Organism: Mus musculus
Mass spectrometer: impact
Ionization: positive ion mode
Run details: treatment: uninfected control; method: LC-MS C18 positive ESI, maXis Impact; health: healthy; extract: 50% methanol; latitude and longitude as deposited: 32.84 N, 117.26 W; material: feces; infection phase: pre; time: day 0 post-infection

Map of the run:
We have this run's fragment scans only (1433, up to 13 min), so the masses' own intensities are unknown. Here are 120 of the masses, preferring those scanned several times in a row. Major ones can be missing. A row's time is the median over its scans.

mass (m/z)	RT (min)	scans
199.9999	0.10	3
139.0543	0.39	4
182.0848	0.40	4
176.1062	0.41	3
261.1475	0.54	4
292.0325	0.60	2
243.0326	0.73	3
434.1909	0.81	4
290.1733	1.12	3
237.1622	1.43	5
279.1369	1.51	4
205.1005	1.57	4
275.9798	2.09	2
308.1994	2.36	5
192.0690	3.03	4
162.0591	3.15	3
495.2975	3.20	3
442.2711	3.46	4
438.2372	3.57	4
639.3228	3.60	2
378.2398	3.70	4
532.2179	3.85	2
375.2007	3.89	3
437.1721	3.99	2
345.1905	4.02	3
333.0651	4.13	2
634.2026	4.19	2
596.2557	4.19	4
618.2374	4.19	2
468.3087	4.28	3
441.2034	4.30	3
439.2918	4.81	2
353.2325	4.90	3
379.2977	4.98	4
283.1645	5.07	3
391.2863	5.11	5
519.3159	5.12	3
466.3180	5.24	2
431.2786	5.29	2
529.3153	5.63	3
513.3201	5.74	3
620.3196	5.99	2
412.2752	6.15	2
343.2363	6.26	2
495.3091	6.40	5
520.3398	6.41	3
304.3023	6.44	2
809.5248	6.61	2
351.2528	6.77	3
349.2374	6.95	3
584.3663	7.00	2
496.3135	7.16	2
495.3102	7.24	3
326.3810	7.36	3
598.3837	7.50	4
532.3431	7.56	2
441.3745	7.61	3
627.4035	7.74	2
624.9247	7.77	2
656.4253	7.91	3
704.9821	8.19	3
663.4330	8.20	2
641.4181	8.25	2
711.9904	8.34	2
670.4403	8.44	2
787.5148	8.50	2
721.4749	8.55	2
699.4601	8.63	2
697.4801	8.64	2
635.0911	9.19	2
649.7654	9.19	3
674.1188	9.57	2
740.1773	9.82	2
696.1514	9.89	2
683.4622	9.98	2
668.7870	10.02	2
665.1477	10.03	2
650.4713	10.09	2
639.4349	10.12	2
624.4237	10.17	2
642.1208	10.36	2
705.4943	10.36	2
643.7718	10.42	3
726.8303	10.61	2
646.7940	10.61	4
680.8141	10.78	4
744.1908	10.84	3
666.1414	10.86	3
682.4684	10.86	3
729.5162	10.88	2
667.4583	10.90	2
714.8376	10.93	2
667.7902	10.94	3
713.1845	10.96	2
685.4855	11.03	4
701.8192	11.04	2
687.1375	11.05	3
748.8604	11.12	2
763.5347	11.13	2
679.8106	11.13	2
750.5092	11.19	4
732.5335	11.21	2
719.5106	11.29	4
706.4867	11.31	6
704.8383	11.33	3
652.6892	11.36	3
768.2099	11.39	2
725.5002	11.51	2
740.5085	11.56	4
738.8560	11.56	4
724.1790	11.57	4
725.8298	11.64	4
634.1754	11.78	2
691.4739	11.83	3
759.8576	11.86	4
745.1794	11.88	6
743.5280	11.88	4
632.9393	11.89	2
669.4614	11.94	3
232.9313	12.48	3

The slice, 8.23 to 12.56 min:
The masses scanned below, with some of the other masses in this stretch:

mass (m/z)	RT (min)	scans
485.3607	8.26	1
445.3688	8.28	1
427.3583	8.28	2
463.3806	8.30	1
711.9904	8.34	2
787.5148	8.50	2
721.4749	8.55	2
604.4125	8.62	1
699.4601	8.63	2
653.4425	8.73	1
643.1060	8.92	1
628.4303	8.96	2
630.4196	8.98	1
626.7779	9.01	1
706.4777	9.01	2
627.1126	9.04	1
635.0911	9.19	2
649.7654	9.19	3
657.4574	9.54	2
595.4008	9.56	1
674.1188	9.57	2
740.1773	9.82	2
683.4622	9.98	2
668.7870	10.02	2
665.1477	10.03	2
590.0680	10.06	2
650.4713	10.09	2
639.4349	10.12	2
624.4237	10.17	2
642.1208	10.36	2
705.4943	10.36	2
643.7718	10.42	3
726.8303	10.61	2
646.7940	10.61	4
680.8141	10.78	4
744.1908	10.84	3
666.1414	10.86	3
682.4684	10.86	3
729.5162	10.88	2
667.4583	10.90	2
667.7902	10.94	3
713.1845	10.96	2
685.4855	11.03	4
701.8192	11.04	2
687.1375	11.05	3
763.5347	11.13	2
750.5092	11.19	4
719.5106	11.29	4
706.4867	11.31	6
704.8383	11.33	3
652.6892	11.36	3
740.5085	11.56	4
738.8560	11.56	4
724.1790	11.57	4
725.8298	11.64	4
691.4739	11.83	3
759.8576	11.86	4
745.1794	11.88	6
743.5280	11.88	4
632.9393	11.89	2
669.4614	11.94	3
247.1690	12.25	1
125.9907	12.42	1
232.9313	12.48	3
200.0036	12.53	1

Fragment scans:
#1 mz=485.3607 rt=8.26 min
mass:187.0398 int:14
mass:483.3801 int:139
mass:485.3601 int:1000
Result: Ion formula C29H50NaO4+; adduct and structure open. Another ion of the same compound would help confirm this.

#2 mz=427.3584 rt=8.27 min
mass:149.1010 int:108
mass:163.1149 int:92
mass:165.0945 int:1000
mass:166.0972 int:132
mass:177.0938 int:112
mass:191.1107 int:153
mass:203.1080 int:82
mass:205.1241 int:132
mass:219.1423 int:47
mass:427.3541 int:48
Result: Best ion formula, uncertain: C29H47O2+. This scan alone may not settle the call. Some main peaks are unassigned, so the spectrum may be mixed.

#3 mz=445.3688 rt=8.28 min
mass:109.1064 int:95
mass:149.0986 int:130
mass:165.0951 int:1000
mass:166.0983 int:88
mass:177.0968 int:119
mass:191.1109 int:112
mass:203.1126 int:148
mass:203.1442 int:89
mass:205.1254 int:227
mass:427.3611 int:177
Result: Best ion formula, uncertain: C29H49O3+. This scan alone may not settle the call. Some main peaks are unassigned, so the spectrum may be mixed.

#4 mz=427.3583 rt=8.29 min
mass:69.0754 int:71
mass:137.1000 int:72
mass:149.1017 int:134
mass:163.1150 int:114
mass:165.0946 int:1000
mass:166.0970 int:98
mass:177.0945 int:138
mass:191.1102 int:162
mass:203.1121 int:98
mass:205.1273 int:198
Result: Ion formula C29H47O2+; adduct and structure open. This scan alone may not settle the call. Some main peaks are unassigned, so the spectrum may be mixed.

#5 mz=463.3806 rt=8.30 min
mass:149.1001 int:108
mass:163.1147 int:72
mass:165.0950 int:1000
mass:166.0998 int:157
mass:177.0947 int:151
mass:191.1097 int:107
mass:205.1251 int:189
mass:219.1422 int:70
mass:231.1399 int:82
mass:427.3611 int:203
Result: Best ion formula, uncertain: C29H51O4+. Another ion of the same compound would help confirm this. Some main peaks are unassigned, so the spectrum may be mixed.

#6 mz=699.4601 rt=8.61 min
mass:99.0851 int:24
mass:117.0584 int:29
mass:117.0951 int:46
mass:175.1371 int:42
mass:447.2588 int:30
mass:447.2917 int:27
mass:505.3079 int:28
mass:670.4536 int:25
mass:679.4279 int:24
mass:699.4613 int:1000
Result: Unknown.

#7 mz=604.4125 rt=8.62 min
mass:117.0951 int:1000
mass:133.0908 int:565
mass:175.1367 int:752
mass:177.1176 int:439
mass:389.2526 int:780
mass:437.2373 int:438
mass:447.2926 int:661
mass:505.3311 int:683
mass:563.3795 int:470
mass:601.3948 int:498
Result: Best ion formula, uncertain: C28H62NO10S+. The call may need more than this one scan.

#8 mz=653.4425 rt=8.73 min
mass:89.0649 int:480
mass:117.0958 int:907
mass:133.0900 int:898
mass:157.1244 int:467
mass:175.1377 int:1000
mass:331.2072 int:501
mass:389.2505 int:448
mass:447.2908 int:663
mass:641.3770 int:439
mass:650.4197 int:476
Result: Unknown.

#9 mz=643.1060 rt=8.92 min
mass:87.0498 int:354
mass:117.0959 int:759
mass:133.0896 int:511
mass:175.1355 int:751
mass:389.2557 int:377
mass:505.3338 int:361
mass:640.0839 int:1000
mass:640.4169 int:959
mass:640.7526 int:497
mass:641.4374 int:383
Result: No confident match or formula.

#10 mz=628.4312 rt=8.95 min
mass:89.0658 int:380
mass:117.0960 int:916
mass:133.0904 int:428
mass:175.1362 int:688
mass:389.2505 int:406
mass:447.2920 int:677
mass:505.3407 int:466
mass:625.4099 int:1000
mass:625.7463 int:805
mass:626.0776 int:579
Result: Likely siloxane background ion. This scan alone may not settle the call. Confidence 0.93.

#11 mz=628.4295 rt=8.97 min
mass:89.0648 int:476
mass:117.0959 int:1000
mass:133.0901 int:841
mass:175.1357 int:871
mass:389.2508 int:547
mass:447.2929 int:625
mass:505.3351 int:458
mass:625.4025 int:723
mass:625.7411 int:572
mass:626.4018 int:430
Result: Likely siloxane background ion. This scan alone may not settle the call. Confidence 0.93.

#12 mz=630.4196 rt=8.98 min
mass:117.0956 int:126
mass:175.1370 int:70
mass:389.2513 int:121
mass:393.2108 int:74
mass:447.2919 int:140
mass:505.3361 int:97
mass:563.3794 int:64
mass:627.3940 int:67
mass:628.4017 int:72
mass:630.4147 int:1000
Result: Likely siloxane background ion. This scan alone may not settle the call. Confidence 0.92.

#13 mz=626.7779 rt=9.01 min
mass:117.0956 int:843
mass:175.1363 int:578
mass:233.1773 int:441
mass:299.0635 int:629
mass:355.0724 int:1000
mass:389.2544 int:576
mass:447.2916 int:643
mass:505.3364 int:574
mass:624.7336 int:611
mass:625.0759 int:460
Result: Likely siloxane background ion. This scan alone may not settle the call. Confidence 0.93.

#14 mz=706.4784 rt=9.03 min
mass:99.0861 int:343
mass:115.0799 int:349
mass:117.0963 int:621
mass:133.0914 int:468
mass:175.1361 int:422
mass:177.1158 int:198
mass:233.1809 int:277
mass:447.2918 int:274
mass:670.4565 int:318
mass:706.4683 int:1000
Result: Mass differences fit 2 H2O to 670.4565.

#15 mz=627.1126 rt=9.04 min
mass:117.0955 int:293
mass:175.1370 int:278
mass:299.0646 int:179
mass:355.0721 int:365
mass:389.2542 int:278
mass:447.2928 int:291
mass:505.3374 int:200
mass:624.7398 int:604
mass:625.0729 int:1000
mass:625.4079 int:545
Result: Likely siloxane background ion. Confidence 0.95.

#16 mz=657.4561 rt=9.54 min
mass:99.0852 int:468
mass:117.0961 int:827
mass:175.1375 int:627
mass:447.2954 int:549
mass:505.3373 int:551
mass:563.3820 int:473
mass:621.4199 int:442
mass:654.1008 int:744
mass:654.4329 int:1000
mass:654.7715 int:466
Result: Best ion formula, uncertain: C34H66NaO10+. The call may need more than this one scan. Some main peaks are unassigned, so the spectrum may be mixed.

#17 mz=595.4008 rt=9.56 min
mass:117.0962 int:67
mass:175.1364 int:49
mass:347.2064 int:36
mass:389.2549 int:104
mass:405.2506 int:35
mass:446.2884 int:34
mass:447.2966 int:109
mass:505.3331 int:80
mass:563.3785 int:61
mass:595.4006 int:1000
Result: Mass differences fit CH4O to 563.3785.

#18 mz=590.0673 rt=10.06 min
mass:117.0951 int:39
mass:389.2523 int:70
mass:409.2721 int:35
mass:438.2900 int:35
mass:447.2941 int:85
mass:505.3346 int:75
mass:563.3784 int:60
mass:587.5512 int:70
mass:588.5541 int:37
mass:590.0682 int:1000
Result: Likely inorganic or metal-containing ion. This scan alone may not settle the call. Confidence 0.78.

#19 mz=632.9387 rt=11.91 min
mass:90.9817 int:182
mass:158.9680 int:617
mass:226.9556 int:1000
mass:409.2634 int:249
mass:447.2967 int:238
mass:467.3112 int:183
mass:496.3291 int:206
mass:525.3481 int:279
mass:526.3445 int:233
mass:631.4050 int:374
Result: Likely inorganic or metal-containing ion. This scan alone may not settle the call. Confidence 0.75.

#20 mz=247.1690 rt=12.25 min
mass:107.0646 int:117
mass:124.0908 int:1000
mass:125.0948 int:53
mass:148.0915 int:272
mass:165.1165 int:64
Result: Best ion formula, uncertain: C12H19N6+. This scan alone may not settle the call. Some main peaks are unassigned, so the spectrum may be mixed.

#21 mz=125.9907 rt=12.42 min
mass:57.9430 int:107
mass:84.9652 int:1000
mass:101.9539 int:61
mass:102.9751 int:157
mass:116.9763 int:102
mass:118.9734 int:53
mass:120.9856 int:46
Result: Likely inorganic or metal-containing ion. Confidence 0.80.

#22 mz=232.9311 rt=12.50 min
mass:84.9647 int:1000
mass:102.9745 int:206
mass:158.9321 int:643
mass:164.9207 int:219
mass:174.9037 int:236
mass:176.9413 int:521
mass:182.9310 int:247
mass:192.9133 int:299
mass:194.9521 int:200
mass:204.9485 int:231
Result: Likely inorganic or metal-containing ion. Confidence 0.80.

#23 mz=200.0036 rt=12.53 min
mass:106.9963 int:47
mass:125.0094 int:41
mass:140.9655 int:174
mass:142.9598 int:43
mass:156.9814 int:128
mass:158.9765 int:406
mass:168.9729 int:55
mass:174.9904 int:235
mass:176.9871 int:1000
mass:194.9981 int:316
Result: Likely inorganic or metal-containing ion. Confidence 0.80.

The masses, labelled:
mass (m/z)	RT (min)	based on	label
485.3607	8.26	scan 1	probably C29H50NaO4+
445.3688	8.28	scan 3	tentatively C29H49O3+ (the spectrum may be mixed)
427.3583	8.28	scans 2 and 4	tentatively C29H47O2+ (the spectrum may be mixed)
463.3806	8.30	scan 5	tentatively C29H51O4+ (the spectrum may be mixed)
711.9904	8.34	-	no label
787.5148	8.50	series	probably an ethoxylated polymer, one of a series 44.026 Da apart in neutral mass
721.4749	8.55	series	probably an ethoxylated polymer, one of a series 44.026 Da apart in neutral mass
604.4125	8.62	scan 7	tentatively C28H62NO10S+
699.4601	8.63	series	probably an ethoxylated polymer, one of a series 44.026 Da apart in neutral mass
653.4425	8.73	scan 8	no label
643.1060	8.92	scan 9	no label
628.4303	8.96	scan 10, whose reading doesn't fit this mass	no label
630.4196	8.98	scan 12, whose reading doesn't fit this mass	no label
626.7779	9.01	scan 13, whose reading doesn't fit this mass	no label
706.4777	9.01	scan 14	no label
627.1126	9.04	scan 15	probably a siloxane background ion
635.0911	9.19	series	probably an ethoxylated polymer, one of a series 44.026 Da apart in neutral mass
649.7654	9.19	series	probably an ethoxylated polymer, one of a series 44.026 Da apart in neutral mass
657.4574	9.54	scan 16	tentatively C34H66NaO10+ (the spectrum may be mixed), in a PEG-type series, so probably a contaminant
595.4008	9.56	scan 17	no label
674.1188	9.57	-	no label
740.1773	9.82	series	probably an ethoxylated polymer, one of a series 44.026 Da apart in neutral mass
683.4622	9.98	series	probably an ethoxylated polymer, one of a series 44.026 Da apart in neutral mass
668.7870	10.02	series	probably an ethoxylated polymer, one of a series 44.026 Da apart in neutral mass
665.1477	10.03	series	probably an ethoxylated polymer, one of a series 44.026 Da apart in neutral mass
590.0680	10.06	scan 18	probably an inorganic or metal-containing ion
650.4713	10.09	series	probably an ethoxylated polymer, one of a series 44.026 Da apart in neutral mass
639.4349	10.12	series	probably an ethoxylated polymer, one of a series 44.026 Da apart in neutral mass
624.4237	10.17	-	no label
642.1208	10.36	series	probably an ethoxylated polymer, one of a series 44.026 Da apart in neutral mass
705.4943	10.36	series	probably an ethoxylated polymer, one of a series 44.026 Da apart in neutral mass
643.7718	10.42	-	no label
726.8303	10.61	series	probably an ethoxylated polymer, one of a series 44.026 Da apart in neutral mass
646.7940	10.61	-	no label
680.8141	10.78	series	probably an ethoxylated polymer, one of a series 44.026 Da apart in neutral mass
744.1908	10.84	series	probably an ethoxylated polymer, one of a series 44.026 Da apart in neutral mass
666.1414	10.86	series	probably an ethoxylated polymer, one of a series 44.026 Da apart in neutral mass
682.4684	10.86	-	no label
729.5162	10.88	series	probably an ethoxylated polymer, one of a series 44.026 Da apart in neutral mass
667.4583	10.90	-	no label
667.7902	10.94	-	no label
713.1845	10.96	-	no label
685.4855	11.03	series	probably an ethoxylated polymer, one of a series 44.026 Da apart in neutral mass
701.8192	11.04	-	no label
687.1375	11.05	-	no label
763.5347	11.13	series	probably an ethoxylated polymer, one of a series 44.026 Da apart in neutral mass
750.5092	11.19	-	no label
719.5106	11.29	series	probably an ethoxylated polymer, one of a series 44.026 Da apart in neutral mass
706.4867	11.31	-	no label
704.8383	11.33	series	probably an ethoxylated polymer, one of a series 44.026 Da apart in neutral mass
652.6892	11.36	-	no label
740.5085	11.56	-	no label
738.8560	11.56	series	probably an ethoxylated polymer, one of a series 44.026 Da apart in neutral mass
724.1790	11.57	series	probably an ethoxylated polymer, one of a series 44.026 Da apart in neutral mass
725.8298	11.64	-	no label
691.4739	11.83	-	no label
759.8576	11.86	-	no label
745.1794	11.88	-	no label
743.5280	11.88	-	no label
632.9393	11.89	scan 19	probably an inorganic or metal-containing ion
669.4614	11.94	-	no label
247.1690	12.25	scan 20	tentatively C12H19N6+ (the spectrum may be mixed)
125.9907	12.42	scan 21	probably an inorganic or metal-containing ion
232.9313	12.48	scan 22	probably an inorganic or metal-containing ion
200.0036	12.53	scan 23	probably an inorganic or metal-containing ion